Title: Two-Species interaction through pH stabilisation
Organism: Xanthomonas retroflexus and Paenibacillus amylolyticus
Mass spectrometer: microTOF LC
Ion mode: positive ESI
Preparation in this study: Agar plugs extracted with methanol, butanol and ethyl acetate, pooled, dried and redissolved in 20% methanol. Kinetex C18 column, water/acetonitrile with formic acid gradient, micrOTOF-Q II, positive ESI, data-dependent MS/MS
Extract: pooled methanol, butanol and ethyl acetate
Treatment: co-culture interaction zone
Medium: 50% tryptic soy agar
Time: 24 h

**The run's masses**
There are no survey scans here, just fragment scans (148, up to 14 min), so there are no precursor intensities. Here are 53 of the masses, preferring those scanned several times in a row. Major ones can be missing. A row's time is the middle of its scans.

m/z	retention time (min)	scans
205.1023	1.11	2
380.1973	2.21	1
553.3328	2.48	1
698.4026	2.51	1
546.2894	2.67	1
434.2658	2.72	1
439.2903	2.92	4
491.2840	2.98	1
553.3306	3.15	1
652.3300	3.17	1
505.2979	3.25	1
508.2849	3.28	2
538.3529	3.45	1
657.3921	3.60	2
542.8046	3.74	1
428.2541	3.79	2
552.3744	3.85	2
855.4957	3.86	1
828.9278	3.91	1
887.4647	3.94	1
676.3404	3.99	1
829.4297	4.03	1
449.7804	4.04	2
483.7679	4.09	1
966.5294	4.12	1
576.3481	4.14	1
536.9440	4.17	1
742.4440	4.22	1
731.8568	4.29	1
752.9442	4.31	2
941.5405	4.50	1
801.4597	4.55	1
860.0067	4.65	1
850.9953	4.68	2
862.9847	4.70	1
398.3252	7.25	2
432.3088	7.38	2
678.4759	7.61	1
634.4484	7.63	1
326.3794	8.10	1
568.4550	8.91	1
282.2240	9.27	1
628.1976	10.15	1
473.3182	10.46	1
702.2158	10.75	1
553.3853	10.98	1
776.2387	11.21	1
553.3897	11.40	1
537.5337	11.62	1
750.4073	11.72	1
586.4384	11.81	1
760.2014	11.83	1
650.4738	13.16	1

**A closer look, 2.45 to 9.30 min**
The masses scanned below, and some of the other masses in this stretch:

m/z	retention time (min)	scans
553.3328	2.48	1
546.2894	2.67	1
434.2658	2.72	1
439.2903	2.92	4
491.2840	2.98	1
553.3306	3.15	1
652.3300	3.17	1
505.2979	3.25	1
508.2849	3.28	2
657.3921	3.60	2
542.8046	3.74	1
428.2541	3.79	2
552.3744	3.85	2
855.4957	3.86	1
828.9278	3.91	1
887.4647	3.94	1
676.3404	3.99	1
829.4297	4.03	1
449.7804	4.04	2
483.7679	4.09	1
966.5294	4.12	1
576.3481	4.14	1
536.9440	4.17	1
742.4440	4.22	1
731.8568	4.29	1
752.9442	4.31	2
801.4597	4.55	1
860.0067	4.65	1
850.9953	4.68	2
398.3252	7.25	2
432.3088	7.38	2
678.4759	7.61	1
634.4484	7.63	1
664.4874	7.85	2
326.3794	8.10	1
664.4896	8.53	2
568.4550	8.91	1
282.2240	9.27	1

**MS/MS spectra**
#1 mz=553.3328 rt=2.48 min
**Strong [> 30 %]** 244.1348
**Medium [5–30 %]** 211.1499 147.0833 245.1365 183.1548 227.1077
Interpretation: Tentative composition C26H45N6O7+.
Peak formulas, by exact mass:
244.1348 C15H18NO2+
211.1499 C16H19+
Ranked candidates for C26H44N6O7 [M+H]+:
22% CC(C)CC(N)C(=O)N1CCCC1C(=O)NC(C(=O)N1CCCC1C(=O)NC(CCC(N)=O)C(=O)O)C(C)C
78% none of these

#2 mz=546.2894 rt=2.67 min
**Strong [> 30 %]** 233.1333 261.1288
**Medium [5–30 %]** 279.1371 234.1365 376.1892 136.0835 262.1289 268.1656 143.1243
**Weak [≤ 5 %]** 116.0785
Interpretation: Tentatively CC(N)C(=O)NC(C(=O)N1CCCC1C(=O)NC(Cc1ccc(O)cc1)C(=O)N1CCCC1C(=O)O)C(C)C or a related isomer (C27H39N5O7, [M+H]+).
Peak formulas, by exact mass:
261.1288 C19H17O+
233.1333 C18H17+

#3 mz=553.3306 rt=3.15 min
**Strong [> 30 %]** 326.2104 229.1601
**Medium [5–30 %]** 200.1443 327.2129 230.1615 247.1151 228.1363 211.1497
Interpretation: Tentatively CCC(C)C(NC(=O)C(N)CC(N)=O)C(=O)N1CCCC1C(=O)N1CCCC1C(=O)NC(CC(C)C)C(=O)O or a related isomer (C26H44N6O7, [M+H]+). Class: Polypeptides.
Peak formulas, by exact mass:
229.1601 C16H21O+
228.1363 C10H18N3O3+
211.1497 C16H19+
200.1443 C14H18N+
Ranked candidates for C26H44N6O7 [M+H]+:
8% CCC(C)C(NC(=O)C(N)CC(N)=O)C(=O)N1CCCC1C(=O)N1CCCC1C(=O)NC(CC(C)C)C(=O)O
7% CC(C)CC(NC(=O)C1CCCN1C(=O)C1CCCN1C(=O)C(NC(=O)C(N)CCC(N)=O)C(C)C)C(=O)O (in silico)
4% CCC(C)C(NC(=O)C1CCCN1C(=O)C1CCCN1C(=O)C(NC(=O)C(N)CC(N)=O)C(C)CC)C(=O)O (in silico)
81% none of these

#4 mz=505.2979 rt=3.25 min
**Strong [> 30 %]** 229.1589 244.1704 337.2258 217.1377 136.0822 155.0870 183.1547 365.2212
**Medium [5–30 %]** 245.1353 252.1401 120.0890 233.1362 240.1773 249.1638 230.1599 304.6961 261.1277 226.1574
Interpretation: Tentative composition C26H41N4O6+. A better scan would help confirm this.
Peak formulas, by exact mass:
252.1401 C17H18NO+
245.1353 C19H17+
244.1704 C16H22NO+
240.1773 C17H22N+
233.1362 C18H17+
229.1589 C16H21O+
226.1574 C11H20N3O2+
155.0870 C12H11+

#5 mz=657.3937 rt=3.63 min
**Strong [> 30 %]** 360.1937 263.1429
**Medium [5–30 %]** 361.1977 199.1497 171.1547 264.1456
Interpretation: [M+H]+ of C34H52N6O7; probably CC(C)C(N)C(=O)NC(C(=O)NC(C(=O)N1CCCC1C(=O)N1CCCC1C(=O)NC(Cc1ccccc1)C(=O)O)C(C)C)C(C)C or a near isomer.
Peak formulas, by exact mass:
199.1497 C15H19+

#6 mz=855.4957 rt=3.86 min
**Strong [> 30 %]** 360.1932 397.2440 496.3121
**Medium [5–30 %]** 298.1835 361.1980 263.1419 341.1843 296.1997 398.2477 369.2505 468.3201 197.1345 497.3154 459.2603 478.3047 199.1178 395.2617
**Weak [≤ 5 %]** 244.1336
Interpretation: Tentative composition C43H67N8O10+. A better scan would help confirm this.
Ranked candidates for C43H66N8O10 [M+H]+:
10% CC(C)C(NC(=O)C(NC(=O)C1CCCN1C(=O)C(N)C(C)O)C(C)C)C(=O)NC(C(=O)N1CCCC1C(=O)N1CCCC1C(=O)NC(Cc1ccccc1)C(=O)O)C(C)C
90% none of these

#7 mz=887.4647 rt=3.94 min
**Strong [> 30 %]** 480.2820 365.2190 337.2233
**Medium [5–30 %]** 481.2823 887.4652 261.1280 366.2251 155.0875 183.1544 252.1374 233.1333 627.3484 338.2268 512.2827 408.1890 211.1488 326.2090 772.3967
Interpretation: Tentative composition C46H63N8O10+. A better scan would help confirm this.
Peak formulas, by exact mass:
887.4652 precursor
772.3967 C42H54N5O9+
233.1333 C18H17+
211.1488 C16H19+
155.0875 C12H11+
Ranked candidates for C46H62N8O10 [M+H]+:
26% CCC(C)C(NC(=O)C1CCCN1C(=O)CNC(=O)C1CCCN1C(=O)C(Cc1ccccc1)NC(=O)C1CCCN1C(=O)C(N)Cc1ccc(O)cc1)C(=O)N1CCCC1C(=O)O
74% none of these

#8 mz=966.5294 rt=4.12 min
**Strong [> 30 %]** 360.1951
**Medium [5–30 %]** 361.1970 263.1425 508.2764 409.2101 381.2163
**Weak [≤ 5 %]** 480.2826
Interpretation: Likely formula C48H71N9O12 ([M+H]+, ion C48H72N9O12+). A better scan would help confirm this.

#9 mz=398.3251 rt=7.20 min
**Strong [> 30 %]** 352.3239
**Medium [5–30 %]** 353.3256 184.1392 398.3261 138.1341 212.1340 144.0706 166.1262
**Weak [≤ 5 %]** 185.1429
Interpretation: Tentative composition C23H44NO4+.
Peak formulas, by exact mass:
398.3261 precursor
352.3239 C22H42NO2+ (CH2O2 lost)

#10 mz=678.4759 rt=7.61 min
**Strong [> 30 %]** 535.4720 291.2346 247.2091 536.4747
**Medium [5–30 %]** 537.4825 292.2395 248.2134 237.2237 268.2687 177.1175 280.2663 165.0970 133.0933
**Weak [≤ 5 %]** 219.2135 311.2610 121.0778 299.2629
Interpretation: Tentative composition C35H68NO11+. A better scan would help confirm this.
Peak formulas, by exact mass:
535.4720 C34H63O4+
311.2610 C19H35O3+
291.2346 C19H31O2+
280.2663 C18H34NO+
247.2091 C17H27O+
237.2237 C16H29O+
219.2135 C16H27+

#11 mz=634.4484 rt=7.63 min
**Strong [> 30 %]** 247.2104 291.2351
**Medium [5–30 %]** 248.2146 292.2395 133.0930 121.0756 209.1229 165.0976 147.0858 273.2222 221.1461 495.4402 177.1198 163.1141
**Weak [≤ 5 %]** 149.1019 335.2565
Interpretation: Composition C33H64NO10+; not identified further.

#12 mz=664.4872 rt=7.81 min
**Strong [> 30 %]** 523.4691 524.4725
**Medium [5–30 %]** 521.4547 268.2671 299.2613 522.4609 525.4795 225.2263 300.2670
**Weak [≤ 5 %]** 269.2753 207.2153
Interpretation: Tentatively the lipid PE 30:0 (C35H70NO8P, [M+H]+). A better scan would help confirm this.
Peak formulas, by exact mass:
299.2613 C18H35O3+
268.2671 C17H34NO+

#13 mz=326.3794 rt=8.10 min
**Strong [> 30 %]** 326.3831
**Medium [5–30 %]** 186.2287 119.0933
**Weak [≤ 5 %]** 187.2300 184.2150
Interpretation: Tentative composition C22H48N+. A better scan would help confirm this.

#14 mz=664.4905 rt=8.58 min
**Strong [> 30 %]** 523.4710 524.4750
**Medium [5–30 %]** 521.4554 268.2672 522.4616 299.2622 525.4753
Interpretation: Tentative composition C35H71NO8P+. A better scan would help confirm this.
Peak formulas, by exact mass:
523.4710 C33H63O4+
268.2672 C17H34NO+

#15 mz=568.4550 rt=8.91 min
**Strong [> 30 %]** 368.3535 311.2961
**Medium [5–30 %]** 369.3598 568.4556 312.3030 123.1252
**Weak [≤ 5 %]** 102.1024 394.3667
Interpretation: Likely formula C33H61NO6 ([M+H]+, ion C33H62NO6+).
Peak formulas, by exact mass:
568.4556 precursor
394.3667 C25H48NO2+
368.3535 C23H46NO2+
311.2961 C20H39O2+
Ranked candidates for C33H61NO6 [M+H]+:
21% CCCCCCCCCCCCCCCCCC(=O)OCCN1C(C)(C)CC(OC(=O)CCC(=O)O)CC1(C)C (in silico)
79% none of these

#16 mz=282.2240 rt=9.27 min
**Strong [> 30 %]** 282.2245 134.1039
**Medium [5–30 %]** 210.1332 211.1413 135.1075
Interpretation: Tentative composition C20H28N+. A better scan would help confirm this.

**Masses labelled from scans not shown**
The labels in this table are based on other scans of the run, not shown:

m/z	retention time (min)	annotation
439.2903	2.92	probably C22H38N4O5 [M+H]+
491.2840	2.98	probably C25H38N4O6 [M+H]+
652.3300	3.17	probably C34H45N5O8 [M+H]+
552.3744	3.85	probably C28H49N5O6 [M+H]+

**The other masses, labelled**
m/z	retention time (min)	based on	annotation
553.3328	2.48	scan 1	tentatively C26H45N6O7+
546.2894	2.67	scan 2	tentatively CC(N)C(=O)NC(C(=O)N1CCCC1C(=O)NC(Cc1ccc(O)cc1)C(=O)N1CCCC1C(=O)O)C(C)C or an isomer, C27H39N5O7 [M+H]+
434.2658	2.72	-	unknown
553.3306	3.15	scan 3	tentatively CCC(C)C(NC(=O)C(N)CC(N)=O)C(=O)N1CCCC1C(=O)N1CCCC1C(=O)NC(CC(C)C)C(=O)O or an isomer, C26H44N6O7 [M+H]+
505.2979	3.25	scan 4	tentatively C26H41N4O6+
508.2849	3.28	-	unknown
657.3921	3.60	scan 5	likely CC(C)C(N)C(=O)NC(C(=O)NC(C(=O)N1CCCC1C(=O)N1CCCC1C(=O)NC(Cc1ccccc1)C(=O)O)C(C)C)C(C)C or an isomer, C34H52N6O7 [M+H]+
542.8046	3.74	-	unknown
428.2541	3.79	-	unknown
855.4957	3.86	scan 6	tentatively C43H67N8O10+
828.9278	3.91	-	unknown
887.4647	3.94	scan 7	tentatively C46H63N8O10+
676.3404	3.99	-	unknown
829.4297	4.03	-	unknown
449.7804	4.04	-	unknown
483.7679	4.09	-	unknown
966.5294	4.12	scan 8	probably C48H71N9O12 [M+H]+
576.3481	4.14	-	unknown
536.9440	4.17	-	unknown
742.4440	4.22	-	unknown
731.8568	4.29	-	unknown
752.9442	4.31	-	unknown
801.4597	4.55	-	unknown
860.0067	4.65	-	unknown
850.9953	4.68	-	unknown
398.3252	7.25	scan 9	tentatively C23H44NO4+
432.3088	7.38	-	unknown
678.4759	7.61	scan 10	tentatively C35H68NO11+
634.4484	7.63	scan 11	probably C33H64NO10+
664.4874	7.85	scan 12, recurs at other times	tentatively PE 30:0, C35H70NO8P [M+H]+ (perhaps background, or a peak's tail)
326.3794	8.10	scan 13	tentatively C22H48N+
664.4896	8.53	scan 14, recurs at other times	tentatively C35H71NO8P+ (perhaps background, or a peak's tail)
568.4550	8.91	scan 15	probably C33H61NO6 [M+H]+
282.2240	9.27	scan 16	tentatively C20H28N+